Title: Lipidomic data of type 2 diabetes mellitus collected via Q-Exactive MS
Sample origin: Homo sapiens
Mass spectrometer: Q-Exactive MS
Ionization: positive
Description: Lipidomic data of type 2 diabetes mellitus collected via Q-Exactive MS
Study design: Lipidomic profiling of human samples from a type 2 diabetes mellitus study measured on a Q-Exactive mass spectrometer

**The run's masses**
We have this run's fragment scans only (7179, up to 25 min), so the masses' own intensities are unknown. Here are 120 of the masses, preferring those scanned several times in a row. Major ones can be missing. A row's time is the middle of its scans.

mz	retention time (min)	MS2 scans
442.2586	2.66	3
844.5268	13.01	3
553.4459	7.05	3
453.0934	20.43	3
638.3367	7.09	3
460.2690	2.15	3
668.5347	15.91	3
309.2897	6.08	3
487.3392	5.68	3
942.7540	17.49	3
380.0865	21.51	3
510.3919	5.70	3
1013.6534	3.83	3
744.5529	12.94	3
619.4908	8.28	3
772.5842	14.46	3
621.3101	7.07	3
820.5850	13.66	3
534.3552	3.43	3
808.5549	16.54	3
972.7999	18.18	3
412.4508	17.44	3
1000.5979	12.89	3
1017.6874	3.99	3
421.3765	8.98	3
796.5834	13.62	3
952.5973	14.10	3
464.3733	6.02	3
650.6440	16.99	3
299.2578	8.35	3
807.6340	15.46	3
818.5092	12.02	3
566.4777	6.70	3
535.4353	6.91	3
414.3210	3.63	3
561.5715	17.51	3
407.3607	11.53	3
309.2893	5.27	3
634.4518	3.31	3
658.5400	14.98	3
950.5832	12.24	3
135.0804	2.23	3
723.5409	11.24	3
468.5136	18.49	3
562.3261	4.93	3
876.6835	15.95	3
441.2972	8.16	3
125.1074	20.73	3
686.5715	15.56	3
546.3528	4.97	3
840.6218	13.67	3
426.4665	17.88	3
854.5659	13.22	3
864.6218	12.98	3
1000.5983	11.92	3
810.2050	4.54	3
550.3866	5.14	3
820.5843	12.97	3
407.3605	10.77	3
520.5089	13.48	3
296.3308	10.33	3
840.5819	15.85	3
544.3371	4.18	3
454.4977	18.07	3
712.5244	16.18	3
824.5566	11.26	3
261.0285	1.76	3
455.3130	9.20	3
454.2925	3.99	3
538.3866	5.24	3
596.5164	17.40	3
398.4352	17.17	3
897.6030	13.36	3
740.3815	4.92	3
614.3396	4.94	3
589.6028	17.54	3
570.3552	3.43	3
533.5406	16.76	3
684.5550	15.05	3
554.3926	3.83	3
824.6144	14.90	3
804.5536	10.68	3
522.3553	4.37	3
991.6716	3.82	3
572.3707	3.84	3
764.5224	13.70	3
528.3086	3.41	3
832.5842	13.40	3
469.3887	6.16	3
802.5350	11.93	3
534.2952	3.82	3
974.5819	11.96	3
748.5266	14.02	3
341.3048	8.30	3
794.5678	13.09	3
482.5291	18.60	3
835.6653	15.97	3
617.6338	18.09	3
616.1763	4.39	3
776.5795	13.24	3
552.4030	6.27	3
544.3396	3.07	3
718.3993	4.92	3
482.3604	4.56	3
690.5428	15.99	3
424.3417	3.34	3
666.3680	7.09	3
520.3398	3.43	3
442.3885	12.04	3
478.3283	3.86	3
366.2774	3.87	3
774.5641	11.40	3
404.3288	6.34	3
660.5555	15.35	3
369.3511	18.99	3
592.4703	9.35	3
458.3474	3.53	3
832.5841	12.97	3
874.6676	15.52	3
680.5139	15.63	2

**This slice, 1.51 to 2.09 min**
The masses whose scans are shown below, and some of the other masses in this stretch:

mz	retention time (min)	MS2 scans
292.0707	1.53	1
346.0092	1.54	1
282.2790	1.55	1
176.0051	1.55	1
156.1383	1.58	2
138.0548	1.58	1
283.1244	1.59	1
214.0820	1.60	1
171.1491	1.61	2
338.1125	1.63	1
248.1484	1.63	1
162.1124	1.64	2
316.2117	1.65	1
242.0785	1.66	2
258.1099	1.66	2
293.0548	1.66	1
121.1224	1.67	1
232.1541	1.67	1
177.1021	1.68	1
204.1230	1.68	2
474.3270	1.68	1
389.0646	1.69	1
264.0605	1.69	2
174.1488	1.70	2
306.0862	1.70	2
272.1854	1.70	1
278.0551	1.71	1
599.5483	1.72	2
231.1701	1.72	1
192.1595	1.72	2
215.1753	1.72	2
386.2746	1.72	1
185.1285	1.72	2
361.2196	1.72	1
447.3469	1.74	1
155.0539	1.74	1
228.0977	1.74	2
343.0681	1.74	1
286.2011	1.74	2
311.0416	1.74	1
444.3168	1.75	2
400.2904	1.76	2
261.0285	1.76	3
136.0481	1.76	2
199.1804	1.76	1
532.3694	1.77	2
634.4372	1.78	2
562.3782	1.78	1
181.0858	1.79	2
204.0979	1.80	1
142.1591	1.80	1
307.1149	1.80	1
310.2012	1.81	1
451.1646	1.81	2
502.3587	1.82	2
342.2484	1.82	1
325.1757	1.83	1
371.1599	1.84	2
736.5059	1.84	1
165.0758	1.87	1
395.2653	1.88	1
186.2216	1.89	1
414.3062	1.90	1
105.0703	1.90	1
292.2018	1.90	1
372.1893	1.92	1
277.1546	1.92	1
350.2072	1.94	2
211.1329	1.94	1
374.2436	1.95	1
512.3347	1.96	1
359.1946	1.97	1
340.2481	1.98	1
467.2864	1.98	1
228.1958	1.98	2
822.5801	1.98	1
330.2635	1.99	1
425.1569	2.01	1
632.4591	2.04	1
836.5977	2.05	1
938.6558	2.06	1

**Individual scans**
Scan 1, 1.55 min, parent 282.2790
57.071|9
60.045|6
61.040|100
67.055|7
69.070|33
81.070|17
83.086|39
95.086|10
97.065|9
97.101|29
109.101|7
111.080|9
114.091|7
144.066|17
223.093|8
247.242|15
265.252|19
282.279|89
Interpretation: The ion is C18H36NO+.
Peak formulas, by exact mass:
  m/z 57.071 C4H9+
  m/z 60.045 C2H6NO+
  m/z 67.055 C5H7+
  m/z 69.070 C5H9+
  m/z 81.070 C6H9+
  m/z 83.086 C6H11+
  m/z 95.086 C7H11+
  m/z 97.065 C6H9O+
  m/z 97.101 C7H13+
  m/z 109.101 C8H13+
  m/z 111.080 C7H11O+
  m/z 114.091 C6H12NO+
  m/z 247.242 C18H31+ (loss of H2O + NH3)
  m/z 282.279 C18H36NO+ (precursor)

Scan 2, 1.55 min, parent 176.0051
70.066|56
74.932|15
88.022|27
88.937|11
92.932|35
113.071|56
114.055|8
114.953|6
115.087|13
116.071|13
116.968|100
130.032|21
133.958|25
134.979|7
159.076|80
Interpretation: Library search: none. No formula scored well. Precursor loses C3H6 to 133.958.

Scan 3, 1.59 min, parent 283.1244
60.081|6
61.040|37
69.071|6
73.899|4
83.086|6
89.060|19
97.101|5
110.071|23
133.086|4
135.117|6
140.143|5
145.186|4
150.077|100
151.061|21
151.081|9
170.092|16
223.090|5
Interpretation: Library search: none. No formula scored well. By mass alone: 83.086 C6H11+, 69.071 C5H9+, 60.081 C3H10N+.

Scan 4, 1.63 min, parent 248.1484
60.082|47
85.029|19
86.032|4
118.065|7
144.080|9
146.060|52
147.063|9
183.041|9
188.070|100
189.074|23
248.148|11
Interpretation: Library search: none. No formula scored well. By mass alone: 118.065 C8H8N+, 85.029 C4H5O2+.

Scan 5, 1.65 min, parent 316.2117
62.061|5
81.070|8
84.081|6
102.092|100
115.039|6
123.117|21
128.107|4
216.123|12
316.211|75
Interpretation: Ion C16H30NO5+, likely [M+H]+ of C16H29NO5; structure open. Likely class: Fatty Acyls.
Structure candidates for C16H29NO5 [M+H]+, most likely first:
  COC(=O)CCC(=O)OCCN1C(C)(C)CC(O)CC1(C)C 0.11
  CC1(C)CC(OC(=O)CCCC(=O)O)CC(C)(C)N1CCO (in silico) 0.03
  COC(=O)CCC(=O)OC1CC(C)(C)N(CCO)C(C)(C)C1 (in silico) 0.03
  not listed 0.83
Peak formulas, by exact mass:
  m/z 62.061 C2H8NO+
  m/z 81.070 C6H9+
  m/z 84.081 C5H10N+
  m/z 102.092 C5H12NO+
  m/z 115.039 C5H7O3+
  m/z 123.117 C9H15+
  m/z 128.107 C7H14NO+
  m/z 216.123 C10H18NO4+
  m/z 316.211 C16H30NO5+ (precursor)

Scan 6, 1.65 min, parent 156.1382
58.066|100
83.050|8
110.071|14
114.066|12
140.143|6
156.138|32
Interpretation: Likely Triacetonamine, CC1(C)CC(=O)CC(C)(C)N1 (C9H17NO, [M+H]+). Likely class: Piperidines.
Structure candidates for C9H17NO [M+H]+, most likely first:
  Triacetonamine, CC1(C)CC(=O)CC(C)(C)N1 0.84
  not listed 0.16
Peak formulas, by exact mass:
  m/z 58.066 C3H8N+ (loss of C6H10O)
  m/z 83.050 C5H7O+ (loss of C4H11N)
  m/z 156.138 C9H18NO+ (precursor)

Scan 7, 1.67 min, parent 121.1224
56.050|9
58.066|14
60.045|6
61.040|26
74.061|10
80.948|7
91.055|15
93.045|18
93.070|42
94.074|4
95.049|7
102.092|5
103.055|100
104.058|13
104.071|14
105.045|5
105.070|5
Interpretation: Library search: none. No formula scored well.

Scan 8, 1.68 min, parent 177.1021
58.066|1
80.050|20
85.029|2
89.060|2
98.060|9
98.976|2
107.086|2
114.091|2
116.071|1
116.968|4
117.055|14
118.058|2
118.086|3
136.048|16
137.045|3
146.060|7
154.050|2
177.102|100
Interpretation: Likely cotinine, CN1C(=O)CCC1c1cccnc1 (C10H12N2O, [M+H]+).

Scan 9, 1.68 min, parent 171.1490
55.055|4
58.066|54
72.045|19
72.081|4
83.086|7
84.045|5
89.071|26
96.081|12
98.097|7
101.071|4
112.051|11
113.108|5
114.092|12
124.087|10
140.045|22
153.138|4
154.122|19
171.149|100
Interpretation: Ion C9H19N2O+, likely [M+H]+ of C9H18N2O; structure open.
Structure candidates for C9H18N2O [M+H]+, most likely first:
  6-amino-N-cyclopropylhexanamide, NCCCCCC(=O)NC1CC1 0.11
  not listed 0.89
Peak formulas, by exact mass:
  m/z 55.055 C4H7+
  m/z 58.066 C3H8N+
  m/z 72.045 C3H6NO+ (loss of C6H13N)
  m/z 72.081 C4H10N+ (loss of C5H9NO)
  m/z 83.086 C6H11+ (loss of C3H8N2O)
  m/z 84.045 C4H6NO+ (loss of C5H13N)
  m/z 89.071 C3H9N2O+ (loss of C6H10)
  m/z 96.081 C6H10N+ (loss of C3H9NO)
  m/z 98.097 C6H12N+ (loss of C3H7NO)
  m/z 101.071 C4H9N2O+ (loss of C5H10)
  m/z 113.108 C6H13N2+ (loss of C3H6O)
  m/z 114.092 C6H12NO+ (loss of C3H7N)
  m/z 153.138 C9H17N2+ (loss of H2O)
  m/z 154.122 C9H16NO+ (loss of NH3)
  m/z 171.149 C9H19N2O+ (precursor)

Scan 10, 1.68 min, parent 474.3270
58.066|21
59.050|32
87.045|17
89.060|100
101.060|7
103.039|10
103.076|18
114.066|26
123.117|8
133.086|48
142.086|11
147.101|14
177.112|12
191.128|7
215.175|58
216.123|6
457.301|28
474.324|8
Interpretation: Best ion formula, uncertain: C21H48NO10+. Likely class: Organooxygen compounds.
Peak formulas, by exact mass:
  m/z 59.050 C3H7O+
  m/z 87.045 C4H7O2+
  m/z 89.060 C4H9O2+
  m/z 101.060 C5H9O2+
  m/z 103.039 C4H7O3+
  m/z 103.076 C5H11O2+
  m/z 123.117 C9H15+
  m/z 133.086 C6H13O3+
  m/z 147.101 C7H15O3+
  m/z 177.112 C8H17O4+
  m/z 191.128 C9H19O4+
  m/z 216.123 C10H18NO4+
  m/z 457.301 C21H45O10+ (loss of NH3)
  m/z 474.324 C21H48NO10+ (precursor)

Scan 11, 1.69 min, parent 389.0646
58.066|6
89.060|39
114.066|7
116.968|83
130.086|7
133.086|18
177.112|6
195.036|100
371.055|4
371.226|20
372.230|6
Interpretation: The ion at 195.036 would be the monomer if this is a proton-bound dimer. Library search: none. No formula scored well. By mass alone: 133.086 C6H13O3+, 130.086 C6H12NO2+, 114.066 C4H8N3O+, 89.060 C4H9O2+.

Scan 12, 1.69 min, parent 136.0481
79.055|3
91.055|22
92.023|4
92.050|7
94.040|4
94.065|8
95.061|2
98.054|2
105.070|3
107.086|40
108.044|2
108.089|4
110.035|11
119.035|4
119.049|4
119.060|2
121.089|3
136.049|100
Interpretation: Best ion formula, uncertain: C4H7N3NaO+. This scan alone may not settle the call.

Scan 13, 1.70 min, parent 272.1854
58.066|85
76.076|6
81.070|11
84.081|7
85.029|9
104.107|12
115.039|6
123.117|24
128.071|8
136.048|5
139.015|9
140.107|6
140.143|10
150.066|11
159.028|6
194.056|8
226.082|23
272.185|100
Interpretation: Ion C14H26NO4+, likely [M+H]+ of C14H25NO4; structure open. Likely class: Fatty Acyls.
Structure candidates for C14H25NO4 [M+H]+, most likely first:
  CC1(C)CC(OC(=O)CCCC(=O)O)CC(C)(C)N1 0.44
  COC(=O)CCC(=O)OC1CC(C)(C)NC(C)(C)C1 0.16
  CC(CC(=O)OC1CC(C)(C)NC(C)(C)C1)C(=O)O 0.06
  not listed 0.34
Peak formulas, by exact mass:
  m/z 58.066 C3H8N+
  m/z 76.076 C3H10NO+
  m/z 81.070 C6H9+
  m/z 84.081 C5H10N+
  m/z 85.029 C4H5O2+
  m/z 104.107 C5H14NO+
  m/z 115.039 C5H7O3+
  m/z 123.117 C9H15+
  m/z 128.071 C6H10NO2+
  m/z 140.107 C8H14NO+
  m/z 140.143 C9H18N+
  m/z 272.185 C14H26NO4+ (precursor)

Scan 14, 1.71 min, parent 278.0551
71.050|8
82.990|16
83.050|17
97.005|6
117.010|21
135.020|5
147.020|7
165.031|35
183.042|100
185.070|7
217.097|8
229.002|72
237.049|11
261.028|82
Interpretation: Best ion formula, uncertain: C6H18NO7P2+.

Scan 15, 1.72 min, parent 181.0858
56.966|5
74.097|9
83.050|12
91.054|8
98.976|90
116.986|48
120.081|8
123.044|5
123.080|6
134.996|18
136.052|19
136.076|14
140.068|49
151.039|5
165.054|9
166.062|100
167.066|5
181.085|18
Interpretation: The ion is C10H13O3+. This scan alone may not settle the call. Some main peaks are unassigned, so the spectrum may be mixed.

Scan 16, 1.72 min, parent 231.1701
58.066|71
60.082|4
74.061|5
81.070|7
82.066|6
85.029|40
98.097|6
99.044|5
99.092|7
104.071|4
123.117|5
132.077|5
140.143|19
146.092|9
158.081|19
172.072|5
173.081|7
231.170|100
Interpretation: Best ion formula, uncertain: C11H23N2O3+.
Peak formulas, by exact mass:
  m/z 58.066 C3H8N+
  m/z 60.082 C3H10N+
  m/z 74.061 C3H8NO+
  m/z 81.070 C6H9+
  m/z 82.066 C5H8N+
  m/z 85.029 C4H5O2+
  m/z 98.097 C6H12N+
  m/z 99.044 C5H7O2+
  m/z 99.092 C5H11N2+
  m/z 104.071 C4H10NO2+
  m/z 123.117 C9H15+
  m/z 140.143 C9H18N+ (loss of C2H5NO3)
  m/z 158.081 C7H12NO3+ (loss of C4H11N)
  m/z 231.170 C11H23N2O3+ (precursor)

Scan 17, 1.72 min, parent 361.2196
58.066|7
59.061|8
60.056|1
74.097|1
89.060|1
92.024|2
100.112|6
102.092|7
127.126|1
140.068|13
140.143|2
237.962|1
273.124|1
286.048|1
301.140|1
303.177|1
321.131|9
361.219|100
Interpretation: Best ion formula, uncertain: C16H34NaO7+. Another ion of the same compound would help confirm this.

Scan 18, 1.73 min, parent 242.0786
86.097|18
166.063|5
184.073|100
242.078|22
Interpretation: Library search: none. Ranked ion formulas (unconfirmed): C12H13NNaO3+, score 0.13. By mass alone: 86.097 C5H12N+.

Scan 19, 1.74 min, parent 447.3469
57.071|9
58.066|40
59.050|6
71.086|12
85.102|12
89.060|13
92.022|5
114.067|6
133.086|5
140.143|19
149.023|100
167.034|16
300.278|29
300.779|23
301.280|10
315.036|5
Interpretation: Ion C28H47O4+, likely [M+H]+ of C28H46O4; structure open. Likely class: Benzene and substituted derivatives.
Structure candidates for C28H46O4 [M+H]+, most likely first:
  C=CC(C)(C)OC(=O)CC(C)C1CCC2C3CCC4CC(O)CCC4(C)C3CC(O)C12C 0.10
  bis(2-propylheptyl) benzene-1,2-dicarboxylate, CCCCCC(CCC)COC(=O)c1ccccc1C(=O)OCC(CCC)CCCCC 0.04
  not listed 0.86
Peak formulas, by exact mass:
  m/z 57.071 C4H9+
  m/z 59.050 C3H7O+
  m/z 71.086 C5H11+
  m/z 85.102 C6H13+
  m/z 149.023 C8H5O3+
  m/z 167.034 C8H7O4+

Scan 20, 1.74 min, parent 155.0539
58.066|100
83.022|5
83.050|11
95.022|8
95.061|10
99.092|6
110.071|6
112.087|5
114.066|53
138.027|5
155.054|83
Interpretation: Best ion formula, uncertain: C3H8N4NaO2+. The call may need more than this one scan.
Structure candidates for C3H8N4O2 [M+Na]+, most likely first:
  methylenediurea, NC(=O)NCNC(N)=O 0.54
  not listed 0.46
Peak formulas, by exact mass:
  m/z 95.022 C2H4N2NaO+ (loss of CH4N2O)
  m/z 138.027 C3H5N3NaO2+ (loss of NH3)
  m/z 155.054 C3H8N4NaO2+ (precursor)

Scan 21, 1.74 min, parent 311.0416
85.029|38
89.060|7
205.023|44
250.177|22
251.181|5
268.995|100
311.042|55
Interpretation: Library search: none. No formula scored well. Precursor loses C3H6 to 268.995. By mass alone: 89.060 C4H9O2+, 85.029 C4H5O2+.

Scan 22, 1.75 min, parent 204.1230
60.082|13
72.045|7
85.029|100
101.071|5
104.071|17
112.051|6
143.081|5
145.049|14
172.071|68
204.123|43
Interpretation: [M]+ of C9H18NO4; a weak lead is Acetylcarnitine, CC(=O)OC(CC(=O)O)C[N+](C)(C)C or something close to it.
Peak formulas, by exact mass:
  m/z 60.082 C3H10N+
  m/z 72.045 C3H6NO+
  m/z 85.029 C4H5O2+
  m/z 104.071 C4H10NO2+
  m/z 145.049 C6H9O4+ (loss of C3H9N)
  m/z 204.123 C9H18NO4+ (precursor)

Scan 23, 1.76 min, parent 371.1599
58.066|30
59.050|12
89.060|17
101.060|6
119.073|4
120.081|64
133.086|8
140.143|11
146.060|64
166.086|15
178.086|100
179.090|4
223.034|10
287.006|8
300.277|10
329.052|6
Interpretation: Likely COC(=O)NC(Cc1ccccc1)C(=O)NC(Cc1ccccc1)C(=O)O or a close isomer (C20H22N2O5, [M+H]+). Likely class: Carboxylic acids and derivatives.
Peak formulas, by exact mass:
  m/z 58.066 C3H8N+
  m/z 59.050 C3H7O+
  m/z 101.060 C5H9O2+
  m/z 120.081 C8H10N+
  m/z 146.060 C9H8NO+
  m/z 166.086 C9H12NO2+
  m/z 178.086 C10H12NO2+

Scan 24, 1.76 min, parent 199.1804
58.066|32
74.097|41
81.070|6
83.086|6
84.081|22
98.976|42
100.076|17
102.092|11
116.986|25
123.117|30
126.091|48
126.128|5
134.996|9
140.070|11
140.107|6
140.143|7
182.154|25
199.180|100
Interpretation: Ion C11H23N2O+, likely [M+H]+ of C11H22N2O; structure open.
Structure candidates for C11H22N2O [M+H]+, most likely first:
  N-(2,2,6,6-tetramethylpiperidin-4-yl)acetamide, CC(=O)NC1CC(C)(C)NC(C)(C)C1 0.41
  not listed 0.59
Peak formulas, by exact mass:
  m/z 58.066 C3H8N+
  m/z 74.097 C4H12N+
  m/z 81.070 C6H9+
  m/z 83.086 C6H11+
  m/z 84.081 C5H10N+
  m/z 100.076 C5H10NO+ (loss of C6H13N)
  m/z 102.092 C5H12NO+ (loss of C6H11N)
  m/z 123.117 C9H15+ (loss of C2H8N2O)
  m/z 126.091 C7H12NO+ (loss of C4H11N)
  m/z 126.128 C8H16N+ (loss of C3H7NO)
  m/z 140.107 C8H14NO+ (loss of C3H9N)
  m/z 140.143 C9H18N+ (loss of C2H5NO)
  m/z 182.154 C11H20NO+ (loss of NH3)
  m/z 199.180 C11H23N2O+ (precursor)

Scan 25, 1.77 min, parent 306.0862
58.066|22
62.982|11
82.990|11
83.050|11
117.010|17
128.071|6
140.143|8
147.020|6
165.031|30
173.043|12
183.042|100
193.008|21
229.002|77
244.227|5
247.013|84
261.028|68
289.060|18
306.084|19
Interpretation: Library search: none. No formula scored well. Precursor loses NH3 to 289.060, C2H7N to 261.028, C3H9N to 247.013. By mass alone: 128.071 C6H10NO2+, 83.050 C5H7O+.

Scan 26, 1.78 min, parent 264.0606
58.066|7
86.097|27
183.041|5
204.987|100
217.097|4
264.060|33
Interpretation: Best ion formula, uncertain: C7H16NNaO6P+. Another ion of the same compound would help confirm this.
Peak formulas, by exact mass:
  m/z 58.066 C3H8N+
  m/z 86.097 C5H12N+
  m/z 204.987 C4H7NaO6P+ (loss of C3H9N)
  m/z 264.060 C7H16NNaO6P+ (precursor)

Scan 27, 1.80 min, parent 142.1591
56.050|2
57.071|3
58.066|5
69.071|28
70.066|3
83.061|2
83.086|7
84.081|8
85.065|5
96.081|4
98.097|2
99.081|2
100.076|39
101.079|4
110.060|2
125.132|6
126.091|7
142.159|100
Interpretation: The ion is C9H20N+.

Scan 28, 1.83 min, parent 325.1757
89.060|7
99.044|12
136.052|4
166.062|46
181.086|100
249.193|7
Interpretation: Ion C16H25N2O5+, likely [M+H]+ of C16H24N2O5; structure open.
Peak formulas, by exact mass:
  m/z 89.060 C4H9O2+
  m/z 99.044 C5H7O2+
  m/z 166.062 C9H10O3+•
  m/z 181.086 C10H13O3+

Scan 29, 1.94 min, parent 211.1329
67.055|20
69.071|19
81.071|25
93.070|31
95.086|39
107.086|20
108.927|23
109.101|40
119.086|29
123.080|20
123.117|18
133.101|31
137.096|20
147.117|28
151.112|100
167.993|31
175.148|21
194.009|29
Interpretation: Ion C12H19O3+, likely [M+H]+ of C12H18O3; structure open.
Structure candidates for C12H18O3 [M+H]+, most likely first:
  Jasmonic acid, CCC=CCC1C(=O)CCC1CC(=O)O 0.15
  not listed 0.85
Peak formulas, by exact mass:
  m/z 67.055 C5H7+
  m/z 69.071 C5H9+
  m/z 81.071 C6H9+
  m/z 93.070 C7H9+
  m/z 95.086 C7H11+
  m/z 107.086 C8H11+
  m/z 109.101 C8H13+
  m/z 119.086 C9H11+ (loss of C3H8O3)
  m/z 123.080 C8H11O+ (loss of C4H8O2)
  m/z 123.117 C9H15+ (loss of C3H4O3)
  m/z 133.101 C10H13+ (loss of C2H6O3)
  m/z 137.096 C9H13O+ (loss of C3H6O2)
  m/z 147.117 C11H15+ (loss of CH2O2 + H2O)
  m/z 151.112 C10H15O+ (loss of C2H4O2)

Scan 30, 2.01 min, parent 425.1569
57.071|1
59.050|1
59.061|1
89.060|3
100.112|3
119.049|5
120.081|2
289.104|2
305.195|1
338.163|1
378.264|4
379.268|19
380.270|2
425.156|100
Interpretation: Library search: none. No formula scored well. By mass alone: 120.081 C8H10N+, 119.049 C8H7O+, 100.112 C6H14N+, 89.060 C4H9O2+, 59.050 C3H7O+.

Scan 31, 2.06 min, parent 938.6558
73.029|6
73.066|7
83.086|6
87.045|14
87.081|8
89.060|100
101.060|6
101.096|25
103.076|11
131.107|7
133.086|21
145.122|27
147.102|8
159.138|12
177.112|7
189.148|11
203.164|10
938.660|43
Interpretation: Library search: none. No formula scored well. By mass alone: 147.102 C7H15O3+, 133.086 C6H13O3+, 131.107 C7H15O2+, 103.076 C5H11O2+, 101.096 C6H13O+, 101.060 C5H9O2+, 89.060 C4H9O2+, 87.081 C5H11O+, 87.045 C4H7O2+, 83.086 C6H11+, 73.066 C4H9O+, 73.029 C3H5O2+.

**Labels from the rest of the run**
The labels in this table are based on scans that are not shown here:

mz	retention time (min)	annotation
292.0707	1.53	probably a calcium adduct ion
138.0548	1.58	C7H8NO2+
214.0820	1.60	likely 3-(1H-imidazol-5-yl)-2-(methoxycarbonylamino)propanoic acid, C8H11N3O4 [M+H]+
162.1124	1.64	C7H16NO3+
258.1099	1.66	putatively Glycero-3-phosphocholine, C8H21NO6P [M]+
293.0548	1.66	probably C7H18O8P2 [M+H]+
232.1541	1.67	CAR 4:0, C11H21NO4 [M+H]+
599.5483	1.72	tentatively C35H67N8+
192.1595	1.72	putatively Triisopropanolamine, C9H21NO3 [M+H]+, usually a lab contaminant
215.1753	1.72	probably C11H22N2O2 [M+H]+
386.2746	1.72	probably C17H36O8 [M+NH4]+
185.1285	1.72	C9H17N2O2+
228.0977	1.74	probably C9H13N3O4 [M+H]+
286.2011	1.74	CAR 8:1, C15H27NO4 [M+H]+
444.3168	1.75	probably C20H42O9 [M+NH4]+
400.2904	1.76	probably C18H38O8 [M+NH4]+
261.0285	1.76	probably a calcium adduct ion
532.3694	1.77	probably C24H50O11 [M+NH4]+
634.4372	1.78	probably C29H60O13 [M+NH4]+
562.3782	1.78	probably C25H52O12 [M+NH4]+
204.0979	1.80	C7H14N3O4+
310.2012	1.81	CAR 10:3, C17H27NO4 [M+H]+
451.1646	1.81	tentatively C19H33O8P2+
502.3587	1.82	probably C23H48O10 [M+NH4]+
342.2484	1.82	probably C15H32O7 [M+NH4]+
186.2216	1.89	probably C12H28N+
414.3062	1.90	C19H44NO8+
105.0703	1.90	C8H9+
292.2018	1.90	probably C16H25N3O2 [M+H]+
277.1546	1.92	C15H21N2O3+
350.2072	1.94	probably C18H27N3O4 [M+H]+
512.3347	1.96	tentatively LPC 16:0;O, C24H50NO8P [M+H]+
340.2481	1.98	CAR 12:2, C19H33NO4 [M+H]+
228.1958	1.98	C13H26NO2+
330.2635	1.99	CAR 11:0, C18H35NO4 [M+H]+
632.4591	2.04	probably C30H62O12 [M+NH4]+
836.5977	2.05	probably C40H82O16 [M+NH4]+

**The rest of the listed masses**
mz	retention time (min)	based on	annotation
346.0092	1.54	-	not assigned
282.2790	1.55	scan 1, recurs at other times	C18H36NO+ (perhaps background, or a peak's tail)
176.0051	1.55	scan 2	not assigned
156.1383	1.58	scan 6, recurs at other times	likely Triacetonamine, C9H17NO [M+H]+, usually a lab contaminant (perhaps background, or a peak's tail)
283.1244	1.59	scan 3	not assigned
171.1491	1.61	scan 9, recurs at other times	probably C9H18N2O [M+H]+ (perhaps background, or a peak's tail)
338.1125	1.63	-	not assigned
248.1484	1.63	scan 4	not assigned
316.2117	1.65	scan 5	probably C16H29NO5 [M+H]+
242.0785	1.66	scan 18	not assigned
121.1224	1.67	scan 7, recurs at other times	not assigned (perhaps background, or a peak's tail)
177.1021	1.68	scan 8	likely cotinine, C10H12N2O [M+H]+
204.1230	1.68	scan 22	tentatively Acetylcarnitine or an isomer, C9H18NO4 [M]+
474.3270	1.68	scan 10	tentatively C21H48NO10+
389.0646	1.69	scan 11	not assigned
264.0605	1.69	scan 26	tentatively C7H16NNaO6P+
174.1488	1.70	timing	probably [M+H-H2O]+ of the molecule that gives 192.1595 (putatively Triisopropanolamine), usually a lab contaminant
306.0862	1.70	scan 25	not assigned
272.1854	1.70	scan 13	probably C14H25NO4 [M+H]+
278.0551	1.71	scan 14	tentatively C6H18NO7P2+
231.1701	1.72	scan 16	tentatively C11H23N2O3+
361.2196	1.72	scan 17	tentatively C16H34NaO7+
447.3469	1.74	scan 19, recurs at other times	probably C28H46O4 [M+H]+ (perhaps background, or a peak's tail)
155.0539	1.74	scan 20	tentatively C3H8N4NaO2+
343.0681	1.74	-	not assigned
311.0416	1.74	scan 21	not assigned
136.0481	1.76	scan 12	tentatively C4H7N3NaO+
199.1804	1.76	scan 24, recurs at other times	probably C11H22N2O [M+H]+ (perhaps background, or a peak's tail)
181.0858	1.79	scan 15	probably C10H13O3+ (the spectrum may be mixed)
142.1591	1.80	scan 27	probably C9H20N+
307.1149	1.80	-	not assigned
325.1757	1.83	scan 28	probably C16H24N2O5 [M+H]+
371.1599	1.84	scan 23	likely COC(=O)NC(Cc1ccccc1)C(=O)NC(Cc1ccccc1)C(=O)O or an isomer, C20H22N2O5 [M+H]+
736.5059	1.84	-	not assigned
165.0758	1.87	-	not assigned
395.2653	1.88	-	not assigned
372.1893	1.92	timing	probably [M+Na]+ of the molecule that gives 350.2072 (C18H27N3O4)
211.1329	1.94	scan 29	probably C12H18O3 [M+H]+
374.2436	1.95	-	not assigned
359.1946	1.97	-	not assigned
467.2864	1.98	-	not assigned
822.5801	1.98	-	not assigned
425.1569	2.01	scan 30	not assigned
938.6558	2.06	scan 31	not assigned

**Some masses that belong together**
- At 1.72 min, 2 masses probably come from one molecule, putatively Triisopropanolamine (C9H21NO3), usually a lab contaminant: 192.1595 [M+H]+ and 174.1488 [M+H-H2O]+.
- At 1.94 min, 2 masses probably come from one molecule, C18H27N3O4: 350.2072 [M+H]+ and 372.1893 [M+Na]+.